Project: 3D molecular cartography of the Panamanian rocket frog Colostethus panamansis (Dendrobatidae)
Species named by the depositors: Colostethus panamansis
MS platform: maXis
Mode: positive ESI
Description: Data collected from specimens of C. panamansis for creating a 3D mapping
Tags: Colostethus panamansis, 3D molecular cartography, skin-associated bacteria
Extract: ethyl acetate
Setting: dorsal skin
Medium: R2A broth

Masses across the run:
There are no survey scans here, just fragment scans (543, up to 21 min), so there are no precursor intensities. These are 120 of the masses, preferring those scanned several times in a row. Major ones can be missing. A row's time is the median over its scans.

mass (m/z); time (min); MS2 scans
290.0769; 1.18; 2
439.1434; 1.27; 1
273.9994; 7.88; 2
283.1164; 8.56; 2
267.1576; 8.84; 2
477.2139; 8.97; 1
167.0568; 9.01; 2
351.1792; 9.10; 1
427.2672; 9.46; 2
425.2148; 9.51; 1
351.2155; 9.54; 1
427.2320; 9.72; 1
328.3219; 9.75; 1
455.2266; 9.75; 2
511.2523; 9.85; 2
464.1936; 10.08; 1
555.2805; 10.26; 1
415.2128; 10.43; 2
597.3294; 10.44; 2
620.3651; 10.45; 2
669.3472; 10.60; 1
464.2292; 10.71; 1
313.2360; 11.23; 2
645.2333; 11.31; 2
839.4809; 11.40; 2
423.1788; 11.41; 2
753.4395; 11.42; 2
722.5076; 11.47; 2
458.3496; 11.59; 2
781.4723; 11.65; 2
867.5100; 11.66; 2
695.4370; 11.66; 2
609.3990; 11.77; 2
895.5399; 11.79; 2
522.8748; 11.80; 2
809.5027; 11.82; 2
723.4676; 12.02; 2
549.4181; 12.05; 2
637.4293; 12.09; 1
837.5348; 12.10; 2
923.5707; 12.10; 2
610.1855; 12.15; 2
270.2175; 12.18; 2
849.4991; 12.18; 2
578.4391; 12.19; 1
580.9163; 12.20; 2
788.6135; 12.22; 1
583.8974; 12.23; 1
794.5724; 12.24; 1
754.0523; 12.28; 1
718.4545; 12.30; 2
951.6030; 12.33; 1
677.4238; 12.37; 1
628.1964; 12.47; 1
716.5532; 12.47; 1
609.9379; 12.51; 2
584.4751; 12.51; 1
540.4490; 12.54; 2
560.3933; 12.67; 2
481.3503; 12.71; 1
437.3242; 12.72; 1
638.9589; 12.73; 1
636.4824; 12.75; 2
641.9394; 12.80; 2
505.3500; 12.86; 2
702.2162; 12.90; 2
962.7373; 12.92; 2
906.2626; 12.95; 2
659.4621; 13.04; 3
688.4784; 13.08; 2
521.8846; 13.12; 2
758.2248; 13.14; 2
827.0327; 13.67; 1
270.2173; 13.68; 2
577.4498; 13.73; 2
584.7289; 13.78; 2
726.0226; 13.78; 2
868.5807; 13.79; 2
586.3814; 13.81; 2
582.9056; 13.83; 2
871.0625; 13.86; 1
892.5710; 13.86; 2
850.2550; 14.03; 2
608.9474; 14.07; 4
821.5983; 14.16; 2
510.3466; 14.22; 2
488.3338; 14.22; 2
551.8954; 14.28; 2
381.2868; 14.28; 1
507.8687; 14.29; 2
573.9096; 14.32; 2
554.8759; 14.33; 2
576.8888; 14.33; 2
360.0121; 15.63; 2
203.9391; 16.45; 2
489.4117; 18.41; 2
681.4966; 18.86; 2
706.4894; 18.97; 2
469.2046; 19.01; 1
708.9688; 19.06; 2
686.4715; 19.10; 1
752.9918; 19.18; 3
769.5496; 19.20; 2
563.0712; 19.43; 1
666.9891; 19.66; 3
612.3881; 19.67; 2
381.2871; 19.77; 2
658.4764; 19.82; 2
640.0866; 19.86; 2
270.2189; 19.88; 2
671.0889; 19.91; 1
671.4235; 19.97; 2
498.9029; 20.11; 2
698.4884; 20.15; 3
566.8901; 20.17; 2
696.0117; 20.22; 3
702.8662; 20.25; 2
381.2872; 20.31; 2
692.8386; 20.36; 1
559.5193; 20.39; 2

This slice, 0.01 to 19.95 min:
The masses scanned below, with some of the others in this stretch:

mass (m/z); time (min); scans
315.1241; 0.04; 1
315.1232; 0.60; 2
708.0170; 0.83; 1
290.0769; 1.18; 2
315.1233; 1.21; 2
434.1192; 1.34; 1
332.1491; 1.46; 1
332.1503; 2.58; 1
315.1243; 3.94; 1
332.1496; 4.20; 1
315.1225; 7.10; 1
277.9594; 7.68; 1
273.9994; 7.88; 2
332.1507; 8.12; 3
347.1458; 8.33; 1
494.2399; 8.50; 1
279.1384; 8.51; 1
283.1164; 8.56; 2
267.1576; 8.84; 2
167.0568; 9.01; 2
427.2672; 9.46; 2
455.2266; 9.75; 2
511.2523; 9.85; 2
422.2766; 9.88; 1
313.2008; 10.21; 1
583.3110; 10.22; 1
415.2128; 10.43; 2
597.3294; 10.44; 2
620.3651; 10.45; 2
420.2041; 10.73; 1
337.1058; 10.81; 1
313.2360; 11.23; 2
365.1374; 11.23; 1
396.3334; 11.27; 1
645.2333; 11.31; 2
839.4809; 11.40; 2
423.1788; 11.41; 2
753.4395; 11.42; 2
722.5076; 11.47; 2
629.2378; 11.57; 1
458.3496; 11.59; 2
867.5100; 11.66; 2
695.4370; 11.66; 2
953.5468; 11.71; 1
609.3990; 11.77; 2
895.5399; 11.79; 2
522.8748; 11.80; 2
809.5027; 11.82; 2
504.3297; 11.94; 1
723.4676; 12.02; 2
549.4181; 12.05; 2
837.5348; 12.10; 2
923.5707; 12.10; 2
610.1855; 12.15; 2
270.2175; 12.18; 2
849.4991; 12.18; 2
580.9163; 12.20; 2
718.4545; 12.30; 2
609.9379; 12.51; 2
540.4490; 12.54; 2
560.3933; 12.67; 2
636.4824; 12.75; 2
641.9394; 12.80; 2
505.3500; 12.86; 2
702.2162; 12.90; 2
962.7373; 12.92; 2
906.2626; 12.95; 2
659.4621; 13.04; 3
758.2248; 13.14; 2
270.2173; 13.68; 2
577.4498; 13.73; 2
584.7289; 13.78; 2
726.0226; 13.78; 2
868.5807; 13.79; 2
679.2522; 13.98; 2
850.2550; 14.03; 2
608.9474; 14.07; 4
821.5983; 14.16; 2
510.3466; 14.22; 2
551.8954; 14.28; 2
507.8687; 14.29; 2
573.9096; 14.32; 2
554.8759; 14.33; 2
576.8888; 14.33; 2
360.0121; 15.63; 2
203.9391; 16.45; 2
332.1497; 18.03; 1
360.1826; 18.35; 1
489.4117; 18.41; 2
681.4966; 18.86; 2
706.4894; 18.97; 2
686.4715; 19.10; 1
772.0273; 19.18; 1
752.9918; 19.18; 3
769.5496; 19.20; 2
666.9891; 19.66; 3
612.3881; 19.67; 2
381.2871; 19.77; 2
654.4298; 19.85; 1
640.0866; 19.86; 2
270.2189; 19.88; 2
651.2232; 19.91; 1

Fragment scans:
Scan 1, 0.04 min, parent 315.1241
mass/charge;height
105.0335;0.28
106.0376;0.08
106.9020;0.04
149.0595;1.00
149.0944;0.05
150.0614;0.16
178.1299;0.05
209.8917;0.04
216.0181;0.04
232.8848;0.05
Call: Likely Diethylene glycol dibenzoate, O=C(OCCOCCOC(=O)c1ccccc1)c1ccccc1 or a close isomer (C18H18O5, [M+H]+). Estimated probability 0.88.
Fragment ions:
- 149.0944: C10H13O+
- 149.0595: C9H9O2+
- 105.0335: C7H5O+
Chance of each structure for C18H18O5 [M+H]+:
- Diethylene glycol dibenzoate, O=C(OCCOCCOC(=O)c1ccccc1)c1ccccc1: 0.44
- not listed: 0.56

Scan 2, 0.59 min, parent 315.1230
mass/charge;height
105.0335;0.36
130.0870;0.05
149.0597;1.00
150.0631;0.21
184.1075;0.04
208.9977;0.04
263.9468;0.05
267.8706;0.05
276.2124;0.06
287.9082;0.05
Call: Likely Diethylene glycol dibenzoate, O=C(OCCOCCOC(=O)c1ccccc1)c1ccccc1 (C18H18O5, [M+H]+). This scan alone may not settle the call. Estimated probability 0.83.
Fragment ions:
- 149.0597: C9H9O2+
- 105.0335: C7H5O+ benzoyl
Chance of each structure for C18H18O5 [M+H]+:
- Diethylene glycol dibenzoate, O=C(OCCOCCOC(=O)c1ccccc1)c1ccccc1: 0.83
- not listed: 0.17

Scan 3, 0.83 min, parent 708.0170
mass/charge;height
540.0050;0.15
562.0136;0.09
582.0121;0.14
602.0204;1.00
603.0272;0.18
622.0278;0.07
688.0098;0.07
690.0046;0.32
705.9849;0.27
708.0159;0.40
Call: Neutral losses: H2O to 690.0046.

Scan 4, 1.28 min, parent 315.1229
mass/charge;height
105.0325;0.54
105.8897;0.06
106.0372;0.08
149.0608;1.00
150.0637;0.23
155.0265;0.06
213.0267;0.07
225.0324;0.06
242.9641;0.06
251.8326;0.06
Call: Likely Diethylene glycol dibenzoate, O=C(OCCOCCOC(=O)c1ccccc1)c1ccccc1 (C18H18O5, [M+H]+). This scan alone may not settle the call. Estimated probability 0.86.
Fragment ions:
- 149.0608: C9H9O2+
- 105.0325: C7H5O+ benzoyl
Chance of each structure for C18H18O5 [M+H]+:
- Diethylene glycol dibenzoate, O=C(OCCOCCOC(=O)c1ccccc1)c1ccccc1: 0.86
- not listed: 0.14

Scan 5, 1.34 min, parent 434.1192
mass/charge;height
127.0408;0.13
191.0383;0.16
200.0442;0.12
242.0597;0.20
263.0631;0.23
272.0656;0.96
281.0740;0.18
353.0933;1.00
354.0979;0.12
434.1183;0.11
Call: Candidate ion formulas, none certain: C19H20N3O9+ 0.17; C20H24N3O4S2+ 0.11. Neutral losses: C6H10O5 to 272.0656.

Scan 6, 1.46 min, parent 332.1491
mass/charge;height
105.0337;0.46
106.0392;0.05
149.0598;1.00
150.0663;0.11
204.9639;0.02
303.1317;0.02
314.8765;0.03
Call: [M+NH4]+ of C18H18O5; best candidate, uncertain: Diethylene glycol dibenzoate, O=C(OCCOCCOC(=O)c1ccccc1)c1ccccc1. Estimated probability 0.54. Likely class: Benzene and substituted derivatives.
Fragment ions:
- 149.0598: C9H9O2+
- 105.0337: C7H5O+
Chance of each structure for C18H18O5 [M+NH4]+:
- Diethylene glycol dibenzoate, O=C(OCCOCCOC(=O)c1ccccc1)c1ccccc1: 0.54
- not listed: 0.46

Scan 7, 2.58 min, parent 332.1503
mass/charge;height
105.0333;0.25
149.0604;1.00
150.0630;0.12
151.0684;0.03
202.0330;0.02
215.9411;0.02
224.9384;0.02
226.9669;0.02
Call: [M+NH4]+ of C18H18O5; best candidate, uncertain: Diethylene glycol dibenzoate, O=C(OCCOCCOC(=O)c1ccccc1)c1ccccc1. Estimated probability 0.55.
Fragment ions:
- 149.0604: C9H9O2+
- 105.0333: C7H5O+
Chance of each structure for C18H18O5 [M+NH4]+:
- Diethylene glycol dibenzoate, O=C(OCCOCCOC(=O)c1ccccc1)c1ccccc1: 0.55
- not listed: 0.45

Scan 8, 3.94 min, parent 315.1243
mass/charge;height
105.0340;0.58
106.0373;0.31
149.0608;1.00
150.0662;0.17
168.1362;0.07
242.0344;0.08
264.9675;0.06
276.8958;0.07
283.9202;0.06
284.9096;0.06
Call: Likely Diethylene glycol dibenzoate, O=C(OCCOCCOC(=O)c1ccccc1)c1ccccc1 or a close isomer (C18H18O5, [M+H]+). Estimated probability 0.87.
Fragment ions:
- 149.0608: C9H9O2+
- 105.0340: C7H5O+
Chance of each structure for C18H18O5 [M+H]+:
- Diethylene glycol dibenzoate, O=C(OCCOCCOC(=O)c1ccccc1)c1ccccc1: 0.46
- not listed: 0.54

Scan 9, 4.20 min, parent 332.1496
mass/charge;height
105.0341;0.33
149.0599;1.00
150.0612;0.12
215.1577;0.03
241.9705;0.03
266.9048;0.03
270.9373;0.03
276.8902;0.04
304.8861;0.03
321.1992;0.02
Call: Likely Diethylene glycol dibenzoate, O=C(OCCOCCOC(=O)c1ccccc1)c1ccccc1 (C18H18O5, [M+NH4]+). Estimated probability 0.85. Likely class: Benzene and substituted derivatives. This scan alone may not settle the call.
Fragment ions:
- 149.0599: C9H9O2+
- 105.0341: C7H5O+ benzoyl
Chance of each structure for C18H18O5 [M+NH4]+:
- Diethylene glycol dibenzoate, O=C(OCCOCCOC(=O)c1ccccc1)c1ccccc1: 0.85
- not listed: 0.15

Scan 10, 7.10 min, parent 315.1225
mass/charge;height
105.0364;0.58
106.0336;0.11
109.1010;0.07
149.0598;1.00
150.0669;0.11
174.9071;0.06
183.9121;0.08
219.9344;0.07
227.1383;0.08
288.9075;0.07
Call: Likely Diethylene glycol dibenzoate, O=C(OCCOCCOC(=O)c1ccccc1)c1ccccc1 (C18H18O5, [M+H]+). This scan alone may not settle the call. Estimated probability 0.81.
Fragment ions:
- 149.0598: C9H9O2+
- 109.1010: C8H13+
Chance of each structure for C18H18O5 [M+H]+:
- Diethylene glycol dibenzoate, O=C(OCCOCCOC(=O)c1ccccc1)c1ccccc1: 0.81
- not listed: 0.19

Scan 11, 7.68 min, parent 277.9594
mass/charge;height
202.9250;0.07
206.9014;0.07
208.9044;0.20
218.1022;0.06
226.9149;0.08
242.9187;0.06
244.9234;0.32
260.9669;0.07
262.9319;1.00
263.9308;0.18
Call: Likely inorganic or metal-containing ion. Estimated probability 0.80.

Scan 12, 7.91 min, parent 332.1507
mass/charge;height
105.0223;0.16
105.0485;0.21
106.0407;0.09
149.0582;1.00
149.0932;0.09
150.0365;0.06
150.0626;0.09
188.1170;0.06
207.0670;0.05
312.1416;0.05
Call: Tentative composition C18H22NO5+. Estimated probability 0.60.
Fragment ions:
- 207.0670: C11H11O4+
- 149.0582: C9H9O2+

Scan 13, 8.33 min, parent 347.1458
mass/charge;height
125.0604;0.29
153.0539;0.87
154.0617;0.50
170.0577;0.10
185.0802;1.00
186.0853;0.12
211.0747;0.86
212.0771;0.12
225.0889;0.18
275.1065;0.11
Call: No confident match or formula.

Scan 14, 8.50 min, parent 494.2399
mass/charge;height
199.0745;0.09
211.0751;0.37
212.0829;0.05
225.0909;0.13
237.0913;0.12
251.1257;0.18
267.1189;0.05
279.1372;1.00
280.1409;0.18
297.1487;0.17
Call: Likely formula C25H32O9 ([M+NH4]+, ion C25H36NO9+).

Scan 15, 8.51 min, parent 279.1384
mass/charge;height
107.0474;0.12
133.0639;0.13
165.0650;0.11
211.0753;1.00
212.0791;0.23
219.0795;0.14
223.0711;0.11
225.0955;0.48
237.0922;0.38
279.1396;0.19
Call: Tentative composition C19H19O2+. Estimated probability 0.67.
Fragment ions:
- 279.1396: C19H19O2+ precursor
- 237.0922: C16H13O2+
- 219.0795: C16H11O+
- 211.0753: C14H11O2+
- 133.0639: C9H9O+
- 107.0474: C7H7O+

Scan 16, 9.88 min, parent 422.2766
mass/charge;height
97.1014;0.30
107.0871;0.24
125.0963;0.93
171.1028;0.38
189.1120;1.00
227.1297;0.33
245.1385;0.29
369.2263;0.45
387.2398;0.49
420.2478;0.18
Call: Candidate ion formulas, none certain: C20H40NO8+ 0.46. Neutral losses: H2O + NH3 to 387.2398. By mass alone: 107.0871 C8H11+, 97.1014 C7H13+.

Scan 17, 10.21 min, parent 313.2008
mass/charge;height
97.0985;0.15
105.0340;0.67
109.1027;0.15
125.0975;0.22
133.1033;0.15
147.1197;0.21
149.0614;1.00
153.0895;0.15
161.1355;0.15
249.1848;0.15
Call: Neutral losses: CH2O2 + H2O to 249.1848. By mass alone: 109.1027 C8H13+.

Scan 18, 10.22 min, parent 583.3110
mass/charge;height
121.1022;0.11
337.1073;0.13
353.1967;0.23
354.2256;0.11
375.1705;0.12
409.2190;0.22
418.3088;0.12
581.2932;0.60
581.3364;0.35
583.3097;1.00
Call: By mass alone: 121.1022 C9H13+.

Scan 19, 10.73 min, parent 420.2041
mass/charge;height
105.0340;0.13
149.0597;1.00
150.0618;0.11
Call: Likely 2-[2-[2-(2-benzoyloxyethoxy)ethoxy]ethoxy]ethyl benzoate, O=C(OCCOCCOCCOCCOC(=O)c1ccccc1)c1ccccc1 (C22H26O7, [M+NH4]+). Estimated probability 0.77.
Fragment ions:
- 149.0597: C9H9O2+
- 105.0340: C7H5O+ benzoyl
Chance of each structure for C22H26O7 [M+NH4]+:
- 2-[2-[2-(2-benzoyloxyethoxy)ethoxy]ethoxy]ethyl benzoate, O=C(OCCOCCOCCOCCOC(=O)c1ccccc1)c1ccccc1: 0.77
- not listed: 0.23

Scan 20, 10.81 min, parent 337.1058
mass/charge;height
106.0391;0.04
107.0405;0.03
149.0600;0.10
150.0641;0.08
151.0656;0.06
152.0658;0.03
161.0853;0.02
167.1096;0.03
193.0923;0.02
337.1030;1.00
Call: Tentative composition C18H18NaO5+. Another ion of the same compound would help confirm this.

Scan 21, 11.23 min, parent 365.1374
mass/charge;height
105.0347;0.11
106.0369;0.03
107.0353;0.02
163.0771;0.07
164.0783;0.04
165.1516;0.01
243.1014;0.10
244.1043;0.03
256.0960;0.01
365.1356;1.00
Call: Candidate ion formulas, none certain: C14H25N2O7S+ 0.10.

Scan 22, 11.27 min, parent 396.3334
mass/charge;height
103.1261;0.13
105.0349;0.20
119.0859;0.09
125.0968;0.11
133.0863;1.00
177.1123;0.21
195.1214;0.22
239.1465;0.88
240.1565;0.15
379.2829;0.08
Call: Tentative composition C20H46NO6+. Estimated probability 0.65.
Fragment ions:
- 239.1465: C10H23O6+
- 195.1214: C8H19O5+
- 177.1123: C8H17O4+
- 133.0863: C6H13O3+
- 125.0968: C8H13O+
- 119.0859: C9H11+
- 105.0349: C7H5O+
Chance of each structure for C20H42O6 [M+NH4]+:
- 2-[2-[2-[2-(2-decoxyethoxy)ethoxy]ethoxy]ethoxy]ethanol, CCCCCCCCCCOCCOCCOCCOCCOCCO: 0.38
- CC(C)CCCCCCCOCCOCCOCCOCCOCCO: 0.11
- not listed: 0.51

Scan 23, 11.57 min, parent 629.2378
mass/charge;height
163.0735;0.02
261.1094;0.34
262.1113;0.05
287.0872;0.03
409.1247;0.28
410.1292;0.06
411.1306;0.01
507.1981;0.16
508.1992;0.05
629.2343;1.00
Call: Tentative composition C34H38NaO10+. Estimated probability 0.65.

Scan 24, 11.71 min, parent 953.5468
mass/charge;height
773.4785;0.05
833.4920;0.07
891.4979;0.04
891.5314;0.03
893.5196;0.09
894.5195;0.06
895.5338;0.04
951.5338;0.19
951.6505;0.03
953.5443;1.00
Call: Neutral losses: C2H4O2 to 893.5196, C6H12O6 to 773.4785.

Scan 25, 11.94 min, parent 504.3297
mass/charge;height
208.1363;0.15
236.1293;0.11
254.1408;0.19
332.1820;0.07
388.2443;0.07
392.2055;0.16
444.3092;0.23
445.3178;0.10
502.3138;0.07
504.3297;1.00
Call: Tentative composition C27H47NNaO6+. Estimated probability 0.61.
Fragment ions:
- 504.3297: C27H47NNaO6+ precursor
- 444.3092: C25H43NNaO4+
- 392.2055: C19H31NNaO6+
- 388.2443: C21H35NNaO4+
- 332.1820: C17H27NNaO4+
- 254.1408: C13H20NO4+
- 236.1293: C13H18NO3+

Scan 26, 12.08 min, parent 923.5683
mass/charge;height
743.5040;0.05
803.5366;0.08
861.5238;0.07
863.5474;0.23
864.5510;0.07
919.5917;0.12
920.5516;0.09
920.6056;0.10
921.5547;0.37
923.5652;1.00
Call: Neutral losses: C2H4O2 to 863.5474, C6H12O6 to 743.5040.

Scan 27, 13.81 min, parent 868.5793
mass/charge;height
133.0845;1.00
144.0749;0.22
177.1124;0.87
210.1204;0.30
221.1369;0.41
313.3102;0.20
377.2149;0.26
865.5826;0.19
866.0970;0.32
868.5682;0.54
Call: By mass alone: 144.0749 C5H10N3O2+.

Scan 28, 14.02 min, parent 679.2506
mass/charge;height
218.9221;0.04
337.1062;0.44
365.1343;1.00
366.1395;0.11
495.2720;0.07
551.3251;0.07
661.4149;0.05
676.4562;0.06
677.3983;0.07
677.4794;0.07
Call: Candidate ion formulas, none certain: C40H39O10+ 0.13.

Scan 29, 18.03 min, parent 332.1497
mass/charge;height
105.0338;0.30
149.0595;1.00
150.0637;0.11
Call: Likely Diethylene glycol dibenzoate, O=C(OCCOCCOC(=O)c1ccccc1)c1ccccc1 or a close isomer (C18H18O5, [M+NH4]+). Estimated probability 0.88.
Fragment ions:
- 149.0595: C9H9O2+
- 105.0338: C7H5O+
Chance of each structure for C18H18O5 [M+NH4]+:
- Diethylene glycol dibenzoate, O=C(OCCOCCOC(=O)c1ccccc1)c1ccccc1: 0.48
- not listed: 0.52

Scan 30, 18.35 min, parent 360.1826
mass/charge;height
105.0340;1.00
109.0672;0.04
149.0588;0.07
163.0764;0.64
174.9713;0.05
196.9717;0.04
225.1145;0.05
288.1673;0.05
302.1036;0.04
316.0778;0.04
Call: [M+NH4]+ of C20H22O5; a weak lead is Di(propylene glycol) dibenzoate, CC(COCC(C)OC(=O)c1ccccc1)OC(=O)c1ccccc1 or something close to it. Estimated probability 0.64. Likely class: Benzene and substituted derivatives.
Fragment ions:
- 302.1036: C16H16NO5+
- 163.0764: C10H11O2+
- 149.0588: C9H9O2+
- 105.0340: C7H5O+
Chance of each structure for C20H22O5 [M+NH4]+:
- Di(propylene glycol) dibenzoate, CC(COCC(C)OC(=O)c1ccccc1)OC(=O)c1ccccc1: 0.33
- 2-(2-benzoyloxypropoxy)propyl benzoate, CC(COC(=O)c1ccccc1)OCC(C)OC(=O)c1ccccc1: 0.16
- 2-(1-benzoyloxypropan-2-yloxy)propyl benzoate, CC(COC(=O)c1ccccc1)OC(C)COC(=O)c1ccccc1: 0.10
- 3-(3-benzoyloxypropoxy)propyl benzoate, O=C(OCCCOCCCOC(=O)c1ccccc1)c1ccccc1: 0.08
- not listed: 0.33

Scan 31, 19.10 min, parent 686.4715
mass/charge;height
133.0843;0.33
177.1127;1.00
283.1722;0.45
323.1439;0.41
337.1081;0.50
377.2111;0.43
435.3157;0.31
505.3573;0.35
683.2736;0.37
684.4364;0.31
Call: A weak lead: PE 30:0, C35H70NO8P, [M+Na]+. Another ion of the same compound would help confirm this. Estimated probability 0.63.
Fragment ions:
- 505.3573: C25H55NaO6P+

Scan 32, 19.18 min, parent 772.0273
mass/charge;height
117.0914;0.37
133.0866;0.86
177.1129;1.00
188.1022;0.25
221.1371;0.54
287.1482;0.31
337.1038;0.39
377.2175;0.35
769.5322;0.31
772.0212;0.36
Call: No annotation.

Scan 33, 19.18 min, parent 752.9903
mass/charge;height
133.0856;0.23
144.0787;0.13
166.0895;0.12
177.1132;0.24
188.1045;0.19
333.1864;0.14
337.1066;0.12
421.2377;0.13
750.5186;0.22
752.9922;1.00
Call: No confident match or formula.

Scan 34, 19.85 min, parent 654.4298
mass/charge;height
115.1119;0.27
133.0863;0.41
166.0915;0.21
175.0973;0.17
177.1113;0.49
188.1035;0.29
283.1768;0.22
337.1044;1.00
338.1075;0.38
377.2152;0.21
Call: Candidate ion formulas, none certain: C32H65NO10P+ 0.08.

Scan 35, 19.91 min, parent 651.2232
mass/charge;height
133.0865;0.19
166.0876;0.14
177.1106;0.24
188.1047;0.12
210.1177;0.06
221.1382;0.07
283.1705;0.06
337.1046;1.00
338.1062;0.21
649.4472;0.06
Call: Tentative composition C36H36NaO10+. This scan alone may not settle the call. Estimated probability 0.71.
Fragment ions:
- 283.1705: C19H23O2+

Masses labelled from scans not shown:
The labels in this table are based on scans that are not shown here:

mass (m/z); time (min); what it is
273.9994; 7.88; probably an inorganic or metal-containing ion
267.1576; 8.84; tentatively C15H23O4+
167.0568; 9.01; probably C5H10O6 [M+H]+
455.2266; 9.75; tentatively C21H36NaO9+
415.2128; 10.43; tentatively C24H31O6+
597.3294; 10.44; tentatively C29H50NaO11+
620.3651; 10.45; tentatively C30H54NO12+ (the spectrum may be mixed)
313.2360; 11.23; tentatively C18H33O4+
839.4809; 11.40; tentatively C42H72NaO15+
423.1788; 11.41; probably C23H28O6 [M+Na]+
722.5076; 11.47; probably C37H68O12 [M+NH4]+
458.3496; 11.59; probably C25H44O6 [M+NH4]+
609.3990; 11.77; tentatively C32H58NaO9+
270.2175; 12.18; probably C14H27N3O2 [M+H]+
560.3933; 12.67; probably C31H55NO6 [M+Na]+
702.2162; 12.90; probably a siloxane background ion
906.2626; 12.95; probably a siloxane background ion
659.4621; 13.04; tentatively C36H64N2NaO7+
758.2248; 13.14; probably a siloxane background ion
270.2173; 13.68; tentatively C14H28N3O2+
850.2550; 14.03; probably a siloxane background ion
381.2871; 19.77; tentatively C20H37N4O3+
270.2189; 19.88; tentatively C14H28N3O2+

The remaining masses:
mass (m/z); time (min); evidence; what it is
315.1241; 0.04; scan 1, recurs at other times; likely Diethylene glycol dibenzoate or an isomer, C18H18O5 [M+H]+, usually a lab contaminant (perhaps background, or a peak's tail)
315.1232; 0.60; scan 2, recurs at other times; likely Diethylene glycol dibenzoate, C18H18O5 [M+H]+, usually a lab contaminant (perhaps background, or a peak's tail)
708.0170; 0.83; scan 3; no label
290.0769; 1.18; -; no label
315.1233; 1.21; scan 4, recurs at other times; likely Diethylene glycol dibenzoate, C18H18O5 [M+H]+, usually a lab contaminant (perhaps background, or a peak's tail)
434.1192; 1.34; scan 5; no label
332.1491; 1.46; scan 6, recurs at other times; tentatively Diethylene glycol dibenzoate, C18H18O5 [M+NH4]+, usually a lab contaminant (perhaps background, or a peak's tail)
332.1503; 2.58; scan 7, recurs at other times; tentatively Diethylene glycol dibenzoate, C18H18O5 [M+NH4]+, usually a lab contaminant (perhaps background, or a peak's tail)
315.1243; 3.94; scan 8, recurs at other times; likely Diethylene glycol dibenzoate or an isomer, C18H18O5 [M+H]+, usually a lab contaminant (perhaps background, or a peak's tail)
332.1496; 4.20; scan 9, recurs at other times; likely Diethylene glycol dibenzoate, C18H18O5 [M+NH4]+, usually a lab contaminant (perhaps background, or a peak's tail)
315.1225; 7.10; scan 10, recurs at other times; likely Diethylene glycol dibenzoate, C18H18O5 [M+H]+, usually a lab contaminant (perhaps background, or a peak's tail)
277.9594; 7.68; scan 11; probably an inorganic or metal-containing ion
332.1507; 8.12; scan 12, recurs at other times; tentatively C18H22NO5+ (perhaps background, or a peak's tail)
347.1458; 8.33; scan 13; no label
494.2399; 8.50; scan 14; probably C25H32O9 [M+NH4]+
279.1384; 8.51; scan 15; tentatively C19H19O2+
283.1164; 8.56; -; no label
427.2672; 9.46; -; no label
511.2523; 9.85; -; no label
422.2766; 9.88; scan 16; no label
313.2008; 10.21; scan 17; no label
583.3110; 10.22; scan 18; no label
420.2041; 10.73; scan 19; likely 2-[2-[2-(2-benzoyloxyethoxy)ethoxy]ethoxy]ethyl benzoate, C22H26O7 [M+NH4]+, usually a lab contaminant
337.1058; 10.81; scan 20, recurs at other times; tentatively C18H18NaO5+ (perhaps background, or a peak's tail)
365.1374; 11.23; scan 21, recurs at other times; no label (perhaps background, or a peak's tail)
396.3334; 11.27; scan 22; tentatively C20H46NO6+
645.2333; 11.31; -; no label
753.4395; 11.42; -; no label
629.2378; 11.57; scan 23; tentatively C34H38NaO10+
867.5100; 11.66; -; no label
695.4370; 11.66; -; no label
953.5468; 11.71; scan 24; no label
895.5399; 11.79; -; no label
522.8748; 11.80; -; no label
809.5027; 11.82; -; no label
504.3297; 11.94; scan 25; tentatively C27H47NNaO6+
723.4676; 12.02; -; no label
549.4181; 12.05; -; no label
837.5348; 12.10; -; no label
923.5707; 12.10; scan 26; no label
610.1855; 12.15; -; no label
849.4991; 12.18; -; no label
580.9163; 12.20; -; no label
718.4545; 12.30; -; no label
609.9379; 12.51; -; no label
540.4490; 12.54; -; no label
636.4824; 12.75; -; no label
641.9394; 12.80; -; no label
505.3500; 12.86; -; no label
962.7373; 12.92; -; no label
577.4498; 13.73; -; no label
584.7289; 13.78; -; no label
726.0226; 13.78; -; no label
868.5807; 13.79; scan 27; no label
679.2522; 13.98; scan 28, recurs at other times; no label (perhaps background, or a peak's tail)
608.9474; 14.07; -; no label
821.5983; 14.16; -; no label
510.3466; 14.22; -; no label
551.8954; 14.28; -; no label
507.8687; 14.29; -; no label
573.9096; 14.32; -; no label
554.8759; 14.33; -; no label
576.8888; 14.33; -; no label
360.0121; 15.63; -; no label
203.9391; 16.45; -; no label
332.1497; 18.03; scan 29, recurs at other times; likely Diethylene glycol dibenzoate or an isomer, C18H18O5 [M+NH4]+, usually a lab contaminant (perhaps background, or a peak's tail)
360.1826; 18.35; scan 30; tentatively Di(propylene glycol) dibenzoate or an isomer, C20H22O5 [M+NH4]+, usually a lab contaminant
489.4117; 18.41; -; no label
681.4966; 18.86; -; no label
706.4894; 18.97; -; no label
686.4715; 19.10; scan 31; tentatively PE 30:0, C35H70NO8P [M+Na]+
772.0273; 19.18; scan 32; no label
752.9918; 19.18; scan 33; no label
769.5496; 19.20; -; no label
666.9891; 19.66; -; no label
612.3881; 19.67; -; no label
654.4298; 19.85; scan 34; no label
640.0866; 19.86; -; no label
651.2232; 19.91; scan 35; tentatively C36H36NaO10+